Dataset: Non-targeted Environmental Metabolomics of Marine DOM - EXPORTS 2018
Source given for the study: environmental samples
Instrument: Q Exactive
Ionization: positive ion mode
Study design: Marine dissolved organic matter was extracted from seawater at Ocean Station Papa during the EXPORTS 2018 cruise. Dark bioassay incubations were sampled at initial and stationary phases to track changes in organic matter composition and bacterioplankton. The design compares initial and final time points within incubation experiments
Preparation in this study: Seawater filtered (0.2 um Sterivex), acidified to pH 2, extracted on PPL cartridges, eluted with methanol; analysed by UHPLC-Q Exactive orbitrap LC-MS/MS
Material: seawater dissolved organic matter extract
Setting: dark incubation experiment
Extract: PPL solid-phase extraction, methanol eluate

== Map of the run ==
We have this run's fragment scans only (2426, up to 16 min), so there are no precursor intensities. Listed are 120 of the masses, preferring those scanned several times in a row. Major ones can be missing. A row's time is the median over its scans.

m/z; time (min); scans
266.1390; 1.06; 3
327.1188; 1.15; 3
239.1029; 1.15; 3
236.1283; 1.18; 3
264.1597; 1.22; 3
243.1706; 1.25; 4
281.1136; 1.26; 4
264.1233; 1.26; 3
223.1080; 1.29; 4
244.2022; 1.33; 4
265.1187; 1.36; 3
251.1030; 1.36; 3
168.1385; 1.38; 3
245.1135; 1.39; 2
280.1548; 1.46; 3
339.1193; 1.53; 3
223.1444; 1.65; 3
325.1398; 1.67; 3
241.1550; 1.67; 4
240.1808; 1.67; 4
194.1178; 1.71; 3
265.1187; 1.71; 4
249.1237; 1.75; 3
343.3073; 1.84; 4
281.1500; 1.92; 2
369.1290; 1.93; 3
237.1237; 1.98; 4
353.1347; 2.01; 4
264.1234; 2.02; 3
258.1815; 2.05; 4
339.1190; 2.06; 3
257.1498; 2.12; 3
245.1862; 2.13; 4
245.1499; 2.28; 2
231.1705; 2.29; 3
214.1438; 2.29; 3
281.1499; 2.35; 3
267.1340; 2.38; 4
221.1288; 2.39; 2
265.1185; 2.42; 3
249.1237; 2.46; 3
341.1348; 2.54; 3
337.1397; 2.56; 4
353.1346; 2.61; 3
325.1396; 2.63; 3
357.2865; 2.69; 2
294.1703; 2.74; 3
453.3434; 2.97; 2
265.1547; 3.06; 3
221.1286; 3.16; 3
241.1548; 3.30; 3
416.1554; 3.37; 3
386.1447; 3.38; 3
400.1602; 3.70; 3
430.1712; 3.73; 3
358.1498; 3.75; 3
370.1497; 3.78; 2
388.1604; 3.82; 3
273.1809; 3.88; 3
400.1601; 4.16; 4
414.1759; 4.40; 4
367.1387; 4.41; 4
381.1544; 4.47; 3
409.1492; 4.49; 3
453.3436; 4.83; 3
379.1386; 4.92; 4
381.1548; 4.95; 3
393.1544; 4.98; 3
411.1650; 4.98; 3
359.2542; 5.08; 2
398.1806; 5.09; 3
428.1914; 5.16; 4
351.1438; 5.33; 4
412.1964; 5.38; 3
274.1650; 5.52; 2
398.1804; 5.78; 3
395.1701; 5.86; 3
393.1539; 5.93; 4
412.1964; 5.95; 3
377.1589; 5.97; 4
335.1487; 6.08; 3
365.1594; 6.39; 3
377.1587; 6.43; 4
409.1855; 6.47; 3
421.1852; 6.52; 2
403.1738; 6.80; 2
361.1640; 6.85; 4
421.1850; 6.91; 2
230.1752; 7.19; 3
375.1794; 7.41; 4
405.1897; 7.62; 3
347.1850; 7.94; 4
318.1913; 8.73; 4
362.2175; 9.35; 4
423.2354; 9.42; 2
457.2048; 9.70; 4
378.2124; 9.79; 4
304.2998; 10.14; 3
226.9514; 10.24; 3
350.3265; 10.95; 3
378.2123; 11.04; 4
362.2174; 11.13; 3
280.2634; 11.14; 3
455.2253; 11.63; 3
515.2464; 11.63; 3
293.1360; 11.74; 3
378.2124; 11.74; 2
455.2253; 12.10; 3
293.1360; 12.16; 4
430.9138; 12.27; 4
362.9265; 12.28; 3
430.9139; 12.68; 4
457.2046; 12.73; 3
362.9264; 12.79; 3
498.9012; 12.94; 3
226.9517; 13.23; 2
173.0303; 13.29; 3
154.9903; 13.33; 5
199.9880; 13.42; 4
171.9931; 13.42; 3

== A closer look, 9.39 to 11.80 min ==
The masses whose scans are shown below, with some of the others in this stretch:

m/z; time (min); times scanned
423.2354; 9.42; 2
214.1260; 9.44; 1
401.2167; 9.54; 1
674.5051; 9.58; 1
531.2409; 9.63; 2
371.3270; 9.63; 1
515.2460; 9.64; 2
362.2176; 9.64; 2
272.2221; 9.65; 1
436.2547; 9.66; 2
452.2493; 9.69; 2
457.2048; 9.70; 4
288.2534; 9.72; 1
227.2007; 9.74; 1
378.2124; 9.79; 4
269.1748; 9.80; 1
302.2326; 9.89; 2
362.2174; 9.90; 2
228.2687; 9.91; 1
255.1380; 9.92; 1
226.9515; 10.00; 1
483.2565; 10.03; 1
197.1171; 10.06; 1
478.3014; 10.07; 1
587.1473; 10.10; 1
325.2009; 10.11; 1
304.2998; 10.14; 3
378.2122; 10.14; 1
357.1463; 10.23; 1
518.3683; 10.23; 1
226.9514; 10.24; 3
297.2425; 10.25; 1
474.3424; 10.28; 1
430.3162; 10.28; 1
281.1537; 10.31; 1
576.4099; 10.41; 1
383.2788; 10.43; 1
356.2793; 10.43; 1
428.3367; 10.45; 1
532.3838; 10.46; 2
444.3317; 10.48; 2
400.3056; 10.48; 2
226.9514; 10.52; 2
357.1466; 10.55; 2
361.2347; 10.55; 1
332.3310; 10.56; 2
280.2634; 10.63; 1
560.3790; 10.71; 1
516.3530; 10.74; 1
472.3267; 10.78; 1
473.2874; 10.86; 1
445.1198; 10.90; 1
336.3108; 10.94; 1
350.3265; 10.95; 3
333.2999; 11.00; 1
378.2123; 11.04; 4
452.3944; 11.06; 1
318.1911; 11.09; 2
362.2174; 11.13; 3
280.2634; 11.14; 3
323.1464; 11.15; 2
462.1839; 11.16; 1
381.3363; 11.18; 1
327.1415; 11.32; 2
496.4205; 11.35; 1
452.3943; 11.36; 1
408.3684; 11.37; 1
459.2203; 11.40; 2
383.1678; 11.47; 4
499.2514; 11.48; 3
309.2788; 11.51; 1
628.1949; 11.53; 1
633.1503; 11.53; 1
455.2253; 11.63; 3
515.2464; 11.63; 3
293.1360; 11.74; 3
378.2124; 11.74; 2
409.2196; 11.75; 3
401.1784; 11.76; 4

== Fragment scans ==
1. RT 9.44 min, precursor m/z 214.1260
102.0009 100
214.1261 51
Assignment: Best structure, with high confidence: Octhilinone, CCCCCCCCn1sccc1=O (C11H19NOS, [M+H]+).
Assigned peaks: 102.0009 C3H4NOS+ | 214.1261 C11H20NOS+ precursor
Structure candidates for C11H19NOS [M+H]+, most likely first: Octhilinone, CCCCCCCCn1sccc1=O 0.97 | none of these 0.03

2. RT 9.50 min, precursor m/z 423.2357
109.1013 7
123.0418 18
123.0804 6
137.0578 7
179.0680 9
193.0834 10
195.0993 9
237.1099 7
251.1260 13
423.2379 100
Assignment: Ion C21H36NaO7+, likely [M+Na]+ of C21H36O7; structure open.
Assigned peaks: 109.1013 C8H13+ | 123.0418 C5H8NaO2+ | 123.0804 C8H11O+ | 137.0578 C6H10NaO2+ | 179.0680 C8H12NaO3+ | 193.0834 C9H14NaO3+ | 195.0993 C9H16NaO3+ | 237.1099 C11H18NaO4+ | 251.1260 C12H20NaO4+ | 423.2379 C21H36NaO7+ precursor

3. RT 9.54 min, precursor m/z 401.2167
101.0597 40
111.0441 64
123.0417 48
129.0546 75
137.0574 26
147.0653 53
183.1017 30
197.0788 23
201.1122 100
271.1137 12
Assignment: Composition C20H33O8+; not identified further. Class: Carboxylic acids and derivatives.
Assigned peaks: 101.0597 C5H9O2+ | 111.0441 C6H7O2+ | 129.0546 C6H9O3+ | 147.0653 C6H11O4+ | 183.1017 C10H15O3+ | 201.1122 C10H17O4+

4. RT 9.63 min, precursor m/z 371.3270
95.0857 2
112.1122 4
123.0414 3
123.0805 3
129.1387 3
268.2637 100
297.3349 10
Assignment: Composition C21H43N2O3+; not identified further.
Assigned peaks: 112.1122 C7H14N+ | 268.2637 C17H34NO+

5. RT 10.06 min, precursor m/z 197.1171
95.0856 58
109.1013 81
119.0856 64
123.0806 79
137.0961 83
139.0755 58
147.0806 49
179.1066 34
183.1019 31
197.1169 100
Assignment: Composition C11H17O3+; not identified further.
Assigned peaks: 95.0856 C7H11+ | 109.1013 C8H13+ (loss of C3H4O3) | 119.0856 C9H11+ (loss of C2H6O3) | 123.0806 C8H11O+ (loss of C3H6O2) | 137.0961 C9H13O+ (loss of C2H4O2) | 139.0755 C8H11O2+ (loss of C3H6O) | 147.0806 C10H11O+ | 179.1066 C11H15O2+ (loss of H2O) | 183.1019 C10H15O3+ (loss of CH2) | 197.1169 C11H17O3+ precursor

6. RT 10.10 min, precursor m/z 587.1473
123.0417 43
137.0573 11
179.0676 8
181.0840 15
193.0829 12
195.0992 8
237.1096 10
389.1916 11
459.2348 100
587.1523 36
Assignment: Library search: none. No formula scored well.

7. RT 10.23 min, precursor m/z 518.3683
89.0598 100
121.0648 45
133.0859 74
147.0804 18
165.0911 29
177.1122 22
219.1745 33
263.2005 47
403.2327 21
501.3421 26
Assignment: Composition C27H52NO8+; not identified further.
Assigned peaks: 121.0648 C8H9O+ | 147.0804 C10H11O+ | 165.0911 C10H13O2+ | 219.1745 C15H23O+ | 263.2005 C17H27O2+ | 403.2327 C20H35O8+ | 501.3421 C27H49O8+ (loss of NH3)

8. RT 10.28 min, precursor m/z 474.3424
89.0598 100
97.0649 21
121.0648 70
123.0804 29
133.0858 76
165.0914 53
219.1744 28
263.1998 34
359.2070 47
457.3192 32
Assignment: Ion C25H48NO7+, likely [M+NH4]+ of C25H44O7; structure open.
Assigned peaks: 97.0649 C6H9O+ | 121.0648 C8H9O+ | 123.0804 C8H11O+ | 165.0914 C10H13O2+ | 219.1744 C15H23O+ | 359.2070 C18H31O7+

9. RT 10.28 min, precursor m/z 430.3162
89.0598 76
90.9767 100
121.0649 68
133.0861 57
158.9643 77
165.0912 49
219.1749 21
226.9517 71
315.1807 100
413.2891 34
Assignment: Ion C23H44NO6+, likely [M+NH4]+ of C23H40O6; structure open.
Assigned peaks: 121.0649 C8H9O+ | 165.0912 C10H13O2+ | 219.1749 C15H23O+ | 315.1807 C16H27O6+ | 413.2891 C23H41O6+ (loss of NH3)

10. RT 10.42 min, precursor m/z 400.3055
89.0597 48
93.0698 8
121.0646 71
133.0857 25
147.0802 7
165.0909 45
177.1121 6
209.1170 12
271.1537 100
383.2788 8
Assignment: Likely Triton X-45(n=4), CC(C)(C)CC(C)(C)c1ccc(OCCOCCOCCOCCO)cc1 (C22H38O5, [M+NH4]+). Class: Benzene and substituted derivatives.
Assigned peaks: 93.0698 C7H9+ | 121.0646 C8H9O+ | 147.0802 C10H11O+ | 165.0909 C10H13O2+ | 209.1170 C12H17O3+ | 271.1537 C14H23O5+ | 383.2788 C22H39O5+ (loss of NH3)
Structure candidates for C22H38O5 [M+NH4]+, most likely first: Triton X-45(n=4), CC(C)(C)CC(C)(C)c1ccc(OCCOCCOCCOCCO)cc1 0.79 | none of these 0.21

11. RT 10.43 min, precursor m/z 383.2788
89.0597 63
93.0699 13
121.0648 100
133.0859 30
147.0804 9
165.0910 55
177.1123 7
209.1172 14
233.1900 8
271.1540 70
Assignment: Comes out with scan 10, and the two masses fit one molecule, C22H38O5, as [M+NH4]+ there and [M+H]+ here. The ion is then C22H39O5+.
Assigned peaks: 93.0699 C7H9+ | 121.0648 C8H9O+ | 147.0804 C10H11O+ | 165.0910 C10H13O2+ | 209.1172 C12H17O3+ | 233.1900 C16H25O+ | 271.1540 C14H23O5+

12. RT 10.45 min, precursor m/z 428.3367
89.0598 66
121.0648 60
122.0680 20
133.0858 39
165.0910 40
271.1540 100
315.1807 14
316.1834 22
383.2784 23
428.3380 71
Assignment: Ion C24H46NO5+, likely [M+NH4]+ of C24H42O5; structure open. Class: Benzene and substituted derivatives.
Assigned peaks: 121.0648 C8H9O+ | 165.0910 C10H13O2+ | 271.1540 C14H23O5+ | 383.2784 C22H39O5+ (loss of C2H7N) | 428.3380 C24H46NO5+ precursor

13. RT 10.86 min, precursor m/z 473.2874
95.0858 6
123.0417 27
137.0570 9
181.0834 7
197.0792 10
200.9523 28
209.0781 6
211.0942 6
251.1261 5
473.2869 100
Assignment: Ion C26H42NaO6+, likely [M+Na]+ of C26H42O6; structure open.
Assigned peaks: 95.0858 C7H11+ | 123.0417 C5H8NaO2+ | 137.0570 C6H10NaO2+ | 181.0834 C8H14NaO3+ | 197.0792 C8H14NaO4+ | 209.0781 C9H14NaO4+ | 211.0942 C9H16NaO4+ | 251.1261 C12H20NaO4+ | 473.2869 C26H42NaO6+ precursor

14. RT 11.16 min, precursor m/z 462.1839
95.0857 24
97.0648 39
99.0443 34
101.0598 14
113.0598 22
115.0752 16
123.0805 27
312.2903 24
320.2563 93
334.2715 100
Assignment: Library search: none. No formula scored well. Fragments with one fitting formula: 123.0805 C8H11O+, 115.0752 C6H11O2+, 113.0598 C6H9O2+, 101.0598 C5H9O2+, 99.0443 C5H7O2+, 97.0648 C6H9O+, 95.0857 C7H11+.

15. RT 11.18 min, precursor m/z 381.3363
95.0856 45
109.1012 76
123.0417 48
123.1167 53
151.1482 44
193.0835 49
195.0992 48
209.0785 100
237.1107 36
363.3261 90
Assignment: Composition C24H45O3+; not identified further.
Assigned peaks: 95.0856 C7H11+ | 109.1012 C8H13+ | 123.1167 C9H15+ | 151.1482 C11H19+ | 363.3261 C24H43O2+ (loss of H2O)

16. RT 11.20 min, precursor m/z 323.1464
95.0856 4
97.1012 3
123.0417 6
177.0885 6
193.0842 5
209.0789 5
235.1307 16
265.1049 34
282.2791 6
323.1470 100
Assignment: Ion C15H24NaO6+, likely [M+Na]+ of C15H24O6; structure open.
Assigned peaks: 95.0856 C7H11+ | 97.1012 C7H13+ | 123.0417 C5H8NaO2+ | 177.0885 C9H14NaO2+ | 193.0842 C9H14NaO3+ | 209.0789 C9H14NaO4+ | 235.1307 C12H20NaO3+ (loss of C3H4O3) | 265.1049 C12H18NaO5+ (loss of C3H6O) | 323.1470 C15H24NaO6+ precursor

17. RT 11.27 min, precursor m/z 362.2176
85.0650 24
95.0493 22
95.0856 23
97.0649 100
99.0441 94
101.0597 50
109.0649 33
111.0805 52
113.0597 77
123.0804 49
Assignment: Ion C17H32NO7+, likely [M+NH4]+ of C17H28O7; structure open.
Assigned peaks: 85.0650 C5H9O+ | 95.0493 C6H7O+ | 95.0856 C7H11+ | 97.0649 C6H9O+ | 99.0441 C5H7O2+ | 101.0597 C5H9O2+ | 109.0649 C7H9O+ | 111.0805 C7H11O+ | 113.0597 C6H9O2+ | 123.0804 C8H11O+

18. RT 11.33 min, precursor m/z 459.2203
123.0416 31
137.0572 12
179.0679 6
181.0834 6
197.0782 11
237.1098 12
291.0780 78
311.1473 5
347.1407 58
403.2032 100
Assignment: Best ion formula, uncertain: C20H36NaO10+. Some main peaks are unassigned, so the spectrum may be mixed.

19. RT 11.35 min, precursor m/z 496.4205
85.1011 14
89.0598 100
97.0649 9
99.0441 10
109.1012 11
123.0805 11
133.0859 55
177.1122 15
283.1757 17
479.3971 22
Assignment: Tentatively 3,6,9,12,15,18-Hexaoxadotriacontan-1-ol, CCCCCCCCCCCCCCOCCOCCOCCOCCOCCOCCO or a related isomer (C26H54O7, [M+NH4]+).
Assigned peaks: 85.1011 C6H13+ | 97.0649 C6H9O+ | 99.0441 C5H7O2+ | 109.1012 C8H13+ | 123.0805 C8H11O+ | 283.1757 C12H27O7+

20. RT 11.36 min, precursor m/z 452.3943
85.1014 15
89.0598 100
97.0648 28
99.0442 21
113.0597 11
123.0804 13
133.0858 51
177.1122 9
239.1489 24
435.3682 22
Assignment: Ion C24H54NO6+, likely [M+NH4]+ of C24H50O6; structure open.
Assigned peaks: 85.1014 C6H13+ | 97.0648 C6H9O+ | 99.0442 C5H7O2+ | 113.0597 C6H9O2+ | 123.0804 C8H11O+ | 239.1489 C10H23O6+ | 435.3682 C24H51O6+ (loss of NH3)
Structure candidates for C24H50O6 [M+NH4]+, most likely first: CCCCCCCCCCCCCCOCCOCCOCCOCCOCCO 0.31 | none of these 0.69

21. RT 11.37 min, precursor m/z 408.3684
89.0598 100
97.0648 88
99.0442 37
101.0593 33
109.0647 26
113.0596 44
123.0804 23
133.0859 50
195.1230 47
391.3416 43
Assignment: Best ion formula, uncertain: C22H50NO5+.
Assigned peaks: 97.0648 C6H9O+ | 99.0442 C5H7O2+ | 101.0593 C5H9O2+ | 109.0647 C7H9O+ | 113.0596 C6H9O2+ | 123.0804 C8H11O+ | 195.1230 C8H19O5+ | 391.3416 C22H47O5+ (loss of NH3)
Structure candidates for C22H46O5 [M+NH4]+, most likely first: 2-[2-[2-(2-tetradecoxyethoxy)ethoxy]ethoxy]ethanol, CCCCCCCCCCCCCCOCCOCCOCCOCCO 0.37 | none of these 0.63

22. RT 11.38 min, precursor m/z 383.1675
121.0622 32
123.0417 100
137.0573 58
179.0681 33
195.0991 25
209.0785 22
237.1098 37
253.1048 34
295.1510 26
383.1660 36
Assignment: Ion C17H28NaO8+, likely [M+Na]+ of C17H28O8; structure open.
Assigned peaks: 121.0622 C6H10NaO+ | 123.0417 C5H8NaO2+ | 137.0573 C6H10NaO2+ | 179.0681 C8H12NaO3+ | 195.0991 C9H16NaO3+ | 209.0785 C9H14NaO4+ | 237.1098 C11H18NaO4+ | 253.1048 C11H18NaO5+ | 295.1510 C14H24NaO5+ (loss of C3H4O3) | 383.1660 C17H28NaO8+ precursor

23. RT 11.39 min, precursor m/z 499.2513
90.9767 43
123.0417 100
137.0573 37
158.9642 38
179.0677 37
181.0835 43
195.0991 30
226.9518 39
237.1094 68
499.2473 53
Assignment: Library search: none. No formula scored well.

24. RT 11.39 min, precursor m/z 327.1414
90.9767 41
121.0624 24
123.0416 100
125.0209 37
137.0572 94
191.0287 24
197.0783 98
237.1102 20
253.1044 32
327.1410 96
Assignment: Ion C14H24NaO7+, likely [M+Na]+ of C14H24O7; structure open.
Assigned peaks: 121.0624 C6H10NaO+ | 123.0416 C5H8NaO2+ | 125.0209 C4H6NaO3+ | 137.0572 C6H10NaO2+ | 197.0783 C8H14NaO4+ | 237.1102 C11H18NaO4+ (loss of C3H6O3) | 253.1044 C11H18NaO5+ (loss of C3H6O2) | 327.1410 C14H24NaO7+ precursor

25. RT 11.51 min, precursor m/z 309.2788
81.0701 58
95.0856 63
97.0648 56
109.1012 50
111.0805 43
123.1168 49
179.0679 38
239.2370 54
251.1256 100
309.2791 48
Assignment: Composition C20H37O2+; not identified further.
Assigned peaks: 81.0701 C6H9+ | 95.0856 C7H11+ | 97.0648 C6H9O+ | 109.1012 C8H13+ | 111.0805 C7H11O+ | 123.1168 C9H15+ | 239.2370 C16H31O+ (loss of C4H6O) | 309.2791 C20H37O2+ precursor

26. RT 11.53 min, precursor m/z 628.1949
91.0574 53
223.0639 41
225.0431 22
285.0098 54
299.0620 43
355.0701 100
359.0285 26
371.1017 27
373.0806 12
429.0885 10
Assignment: Likely siloxane background ion.

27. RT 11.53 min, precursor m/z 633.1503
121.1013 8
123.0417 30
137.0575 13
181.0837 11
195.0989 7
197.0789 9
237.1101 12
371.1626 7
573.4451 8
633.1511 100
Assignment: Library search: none. Candidate ion formulas, none certain: C32H31ClNaO10+ 0.23. Fragments with one fitting formula: 121.1013 C9H13+.

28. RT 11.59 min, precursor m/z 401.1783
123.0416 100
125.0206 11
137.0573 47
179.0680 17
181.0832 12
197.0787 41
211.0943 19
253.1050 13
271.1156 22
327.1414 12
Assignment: Ion C17H30NaO9+, likely [M+Na]+ of C17H30O9; structure open.
Assigned peaks: 123.0416 C5H8NaO2+ | 125.0206 C4H6NaO3+ | 137.0573 C6H10NaO2+ | 179.0680 C8H12NaO3+ | 181.0832 C8H14NaO3+ | 197.0787 C8H14NaO4+ | 211.0943 C9H16NaO4+ | 253.1050 C11H18NaO5+ | 271.1156 C11H20NaO6+ | 327.1414 C14H24NaO7+ (loss of C3H6O2)

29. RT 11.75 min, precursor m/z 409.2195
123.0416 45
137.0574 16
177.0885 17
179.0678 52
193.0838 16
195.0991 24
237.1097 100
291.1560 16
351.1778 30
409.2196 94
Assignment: Ion C20H34NaO7+, likely [M+Na]+ of C20H34O7; structure open.
Assigned peaks: 123.0416 C5H8NaO2+ | 137.0574 C6H10NaO2+ | 177.0885 C9H14NaO2+ | 179.0678 C8H12NaO3+ | 193.0838 C9H14NaO3+ | 195.0991 C9H16NaO3+ | 237.1097 C11H18NaO4+ | 291.1560 C15H24NaO4+ | 351.1778 C17H28NaO6+ (loss of C3H6O) | 409.2196 C20H34NaO7+ precursor

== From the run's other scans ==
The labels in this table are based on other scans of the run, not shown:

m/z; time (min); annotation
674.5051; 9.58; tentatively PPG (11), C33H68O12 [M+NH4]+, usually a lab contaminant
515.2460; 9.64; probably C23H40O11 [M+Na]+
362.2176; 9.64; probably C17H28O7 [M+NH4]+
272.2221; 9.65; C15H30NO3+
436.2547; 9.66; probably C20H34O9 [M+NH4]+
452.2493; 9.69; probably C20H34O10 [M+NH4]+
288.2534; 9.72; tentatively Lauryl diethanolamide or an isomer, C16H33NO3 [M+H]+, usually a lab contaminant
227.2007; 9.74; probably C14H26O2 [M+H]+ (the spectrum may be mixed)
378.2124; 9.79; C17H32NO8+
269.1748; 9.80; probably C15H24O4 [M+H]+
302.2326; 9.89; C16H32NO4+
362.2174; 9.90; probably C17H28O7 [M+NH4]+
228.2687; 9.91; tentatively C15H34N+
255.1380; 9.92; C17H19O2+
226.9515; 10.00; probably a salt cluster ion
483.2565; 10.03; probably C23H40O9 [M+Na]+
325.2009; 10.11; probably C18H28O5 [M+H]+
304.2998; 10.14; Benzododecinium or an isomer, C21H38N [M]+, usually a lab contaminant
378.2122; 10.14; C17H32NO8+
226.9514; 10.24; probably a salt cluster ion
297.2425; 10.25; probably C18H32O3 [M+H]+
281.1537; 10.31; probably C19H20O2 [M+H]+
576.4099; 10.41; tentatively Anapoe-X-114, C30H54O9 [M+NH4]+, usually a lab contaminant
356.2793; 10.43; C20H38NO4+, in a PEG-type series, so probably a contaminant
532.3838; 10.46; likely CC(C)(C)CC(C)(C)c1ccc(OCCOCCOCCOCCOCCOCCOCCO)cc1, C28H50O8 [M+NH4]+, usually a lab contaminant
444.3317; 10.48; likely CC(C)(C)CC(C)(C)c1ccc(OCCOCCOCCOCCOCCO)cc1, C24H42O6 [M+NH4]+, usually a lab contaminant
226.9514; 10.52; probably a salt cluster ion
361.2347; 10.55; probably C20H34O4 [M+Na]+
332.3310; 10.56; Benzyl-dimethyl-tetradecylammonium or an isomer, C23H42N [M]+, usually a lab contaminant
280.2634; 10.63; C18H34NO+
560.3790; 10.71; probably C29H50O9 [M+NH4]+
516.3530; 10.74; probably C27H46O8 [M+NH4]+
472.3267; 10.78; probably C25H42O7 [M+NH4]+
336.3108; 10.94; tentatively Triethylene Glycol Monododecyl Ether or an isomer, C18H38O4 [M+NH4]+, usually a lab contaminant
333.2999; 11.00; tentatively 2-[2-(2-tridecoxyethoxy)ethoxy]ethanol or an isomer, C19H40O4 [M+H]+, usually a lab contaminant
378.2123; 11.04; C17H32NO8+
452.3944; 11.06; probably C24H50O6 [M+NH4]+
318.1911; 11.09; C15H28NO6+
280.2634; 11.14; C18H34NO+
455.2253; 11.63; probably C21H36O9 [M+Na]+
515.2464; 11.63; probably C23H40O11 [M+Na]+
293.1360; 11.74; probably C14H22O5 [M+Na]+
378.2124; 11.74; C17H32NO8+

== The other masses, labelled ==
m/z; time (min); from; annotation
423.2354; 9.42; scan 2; probably C21H36O7 [M+Na]+
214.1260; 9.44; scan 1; Octhilinone, C11H19NOS [M+H]+, usually a lab contaminant
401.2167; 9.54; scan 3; C20H33O8+
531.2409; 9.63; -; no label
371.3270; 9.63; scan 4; C21H43N2O3+
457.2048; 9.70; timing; probably [M+Na]+ of the molecule that gives 452.2493 (C20H34O10)
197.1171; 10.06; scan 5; C11H17O3+
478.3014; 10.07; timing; probably [M+NH4]+ of the molecule that gives 483.2565 (C23H40O9)
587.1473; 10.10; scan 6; no label
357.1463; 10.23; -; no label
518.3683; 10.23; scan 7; C27H52NO8+
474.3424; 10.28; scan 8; probably C25H44O7 [M+NH4]+
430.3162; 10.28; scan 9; probably C23H40O6 [M+NH4]+
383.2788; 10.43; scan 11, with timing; probably [M+H]+ of the molecule that gives 400.3056 (likely Triton X-45(n=4)), usually a lab contaminant
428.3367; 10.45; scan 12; probably C24H42O5 [M+NH4]+
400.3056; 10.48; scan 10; likely Triton X-45(n=4), C22H38O5 [M+NH4]+, usually a lab contaminant
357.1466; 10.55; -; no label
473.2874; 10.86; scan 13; probably C26H42O6 [M+Na]+
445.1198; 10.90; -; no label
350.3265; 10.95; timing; probably [M+NH4]+ of the molecule that gives 333.2999 (tentatively 2-[2-(2-tridecoxyethoxy)ethoxy]ethanol or an isomer), usually a lab contaminant
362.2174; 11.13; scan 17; probably C17H28O7 [M+NH4]+
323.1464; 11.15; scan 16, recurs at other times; probably C15H24O6 [M+Na]+ (perhaps background, or a peak's tail)
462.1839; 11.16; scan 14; no label
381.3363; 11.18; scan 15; C24H45O3+
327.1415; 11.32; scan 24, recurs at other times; probably C14H24O7 [M+Na]+ (perhaps background, or a peak's tail)
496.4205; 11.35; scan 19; tentatively 3,6,9,12,15,18-Hexaoxadotriacontan-1-ol or an isomer, C26H54O7 [M+NH4]+, usually a lab contaminant
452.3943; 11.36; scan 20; probably C24H50O6 [M+NH4]+
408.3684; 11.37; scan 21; tentatively C22H50NO5+
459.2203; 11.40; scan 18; tentatively C20H36NaO10+ (the spectrum may be mixed)
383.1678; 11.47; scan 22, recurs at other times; probably C17H28O8 [M+Na]+ (perhaps background, or a peak's tail)
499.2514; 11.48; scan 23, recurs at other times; no label (perhaps background, or a peak's tail)
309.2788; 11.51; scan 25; C20H37O2+
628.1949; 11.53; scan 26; probably a siloxane background ion
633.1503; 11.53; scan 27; no label
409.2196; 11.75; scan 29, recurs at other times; probably C20H34O7 [M+Na]+ (perhaps background, or a peak's tail)
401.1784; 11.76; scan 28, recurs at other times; probably C17H30O9 [M+Na]+ (perhaps background, or a peak's tail)

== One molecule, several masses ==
- At 9.69 min, 2 masses probably come from one molecule, C20H34O10: 452.2493 [M+NH4]+ and 457.2048 [M+Na]+.
- At 10.03 min, 2 masses probably come from one molecule, C23H40O9: 483.2565 [M+Na]+ and 478.3014 [M+NH4]+.
- At 10.48 min, 2 masses probably come from one molecule, likely Triton X-45(n=4) (C22H38O5), usually a lab contaminant: 400.3056 [M+NH4]+ and 383.2788 [M+H]+.
- At 11.00 min, 2 masses probably come from one molecule, tentatively 2-[2-(2-tridecoxyethoxy)ethoxy]ethanol or an isomer (C19H40O4), usually a lab contaminant: 333.2999 [M+H]+ and 350.3265 [M+NH4]+.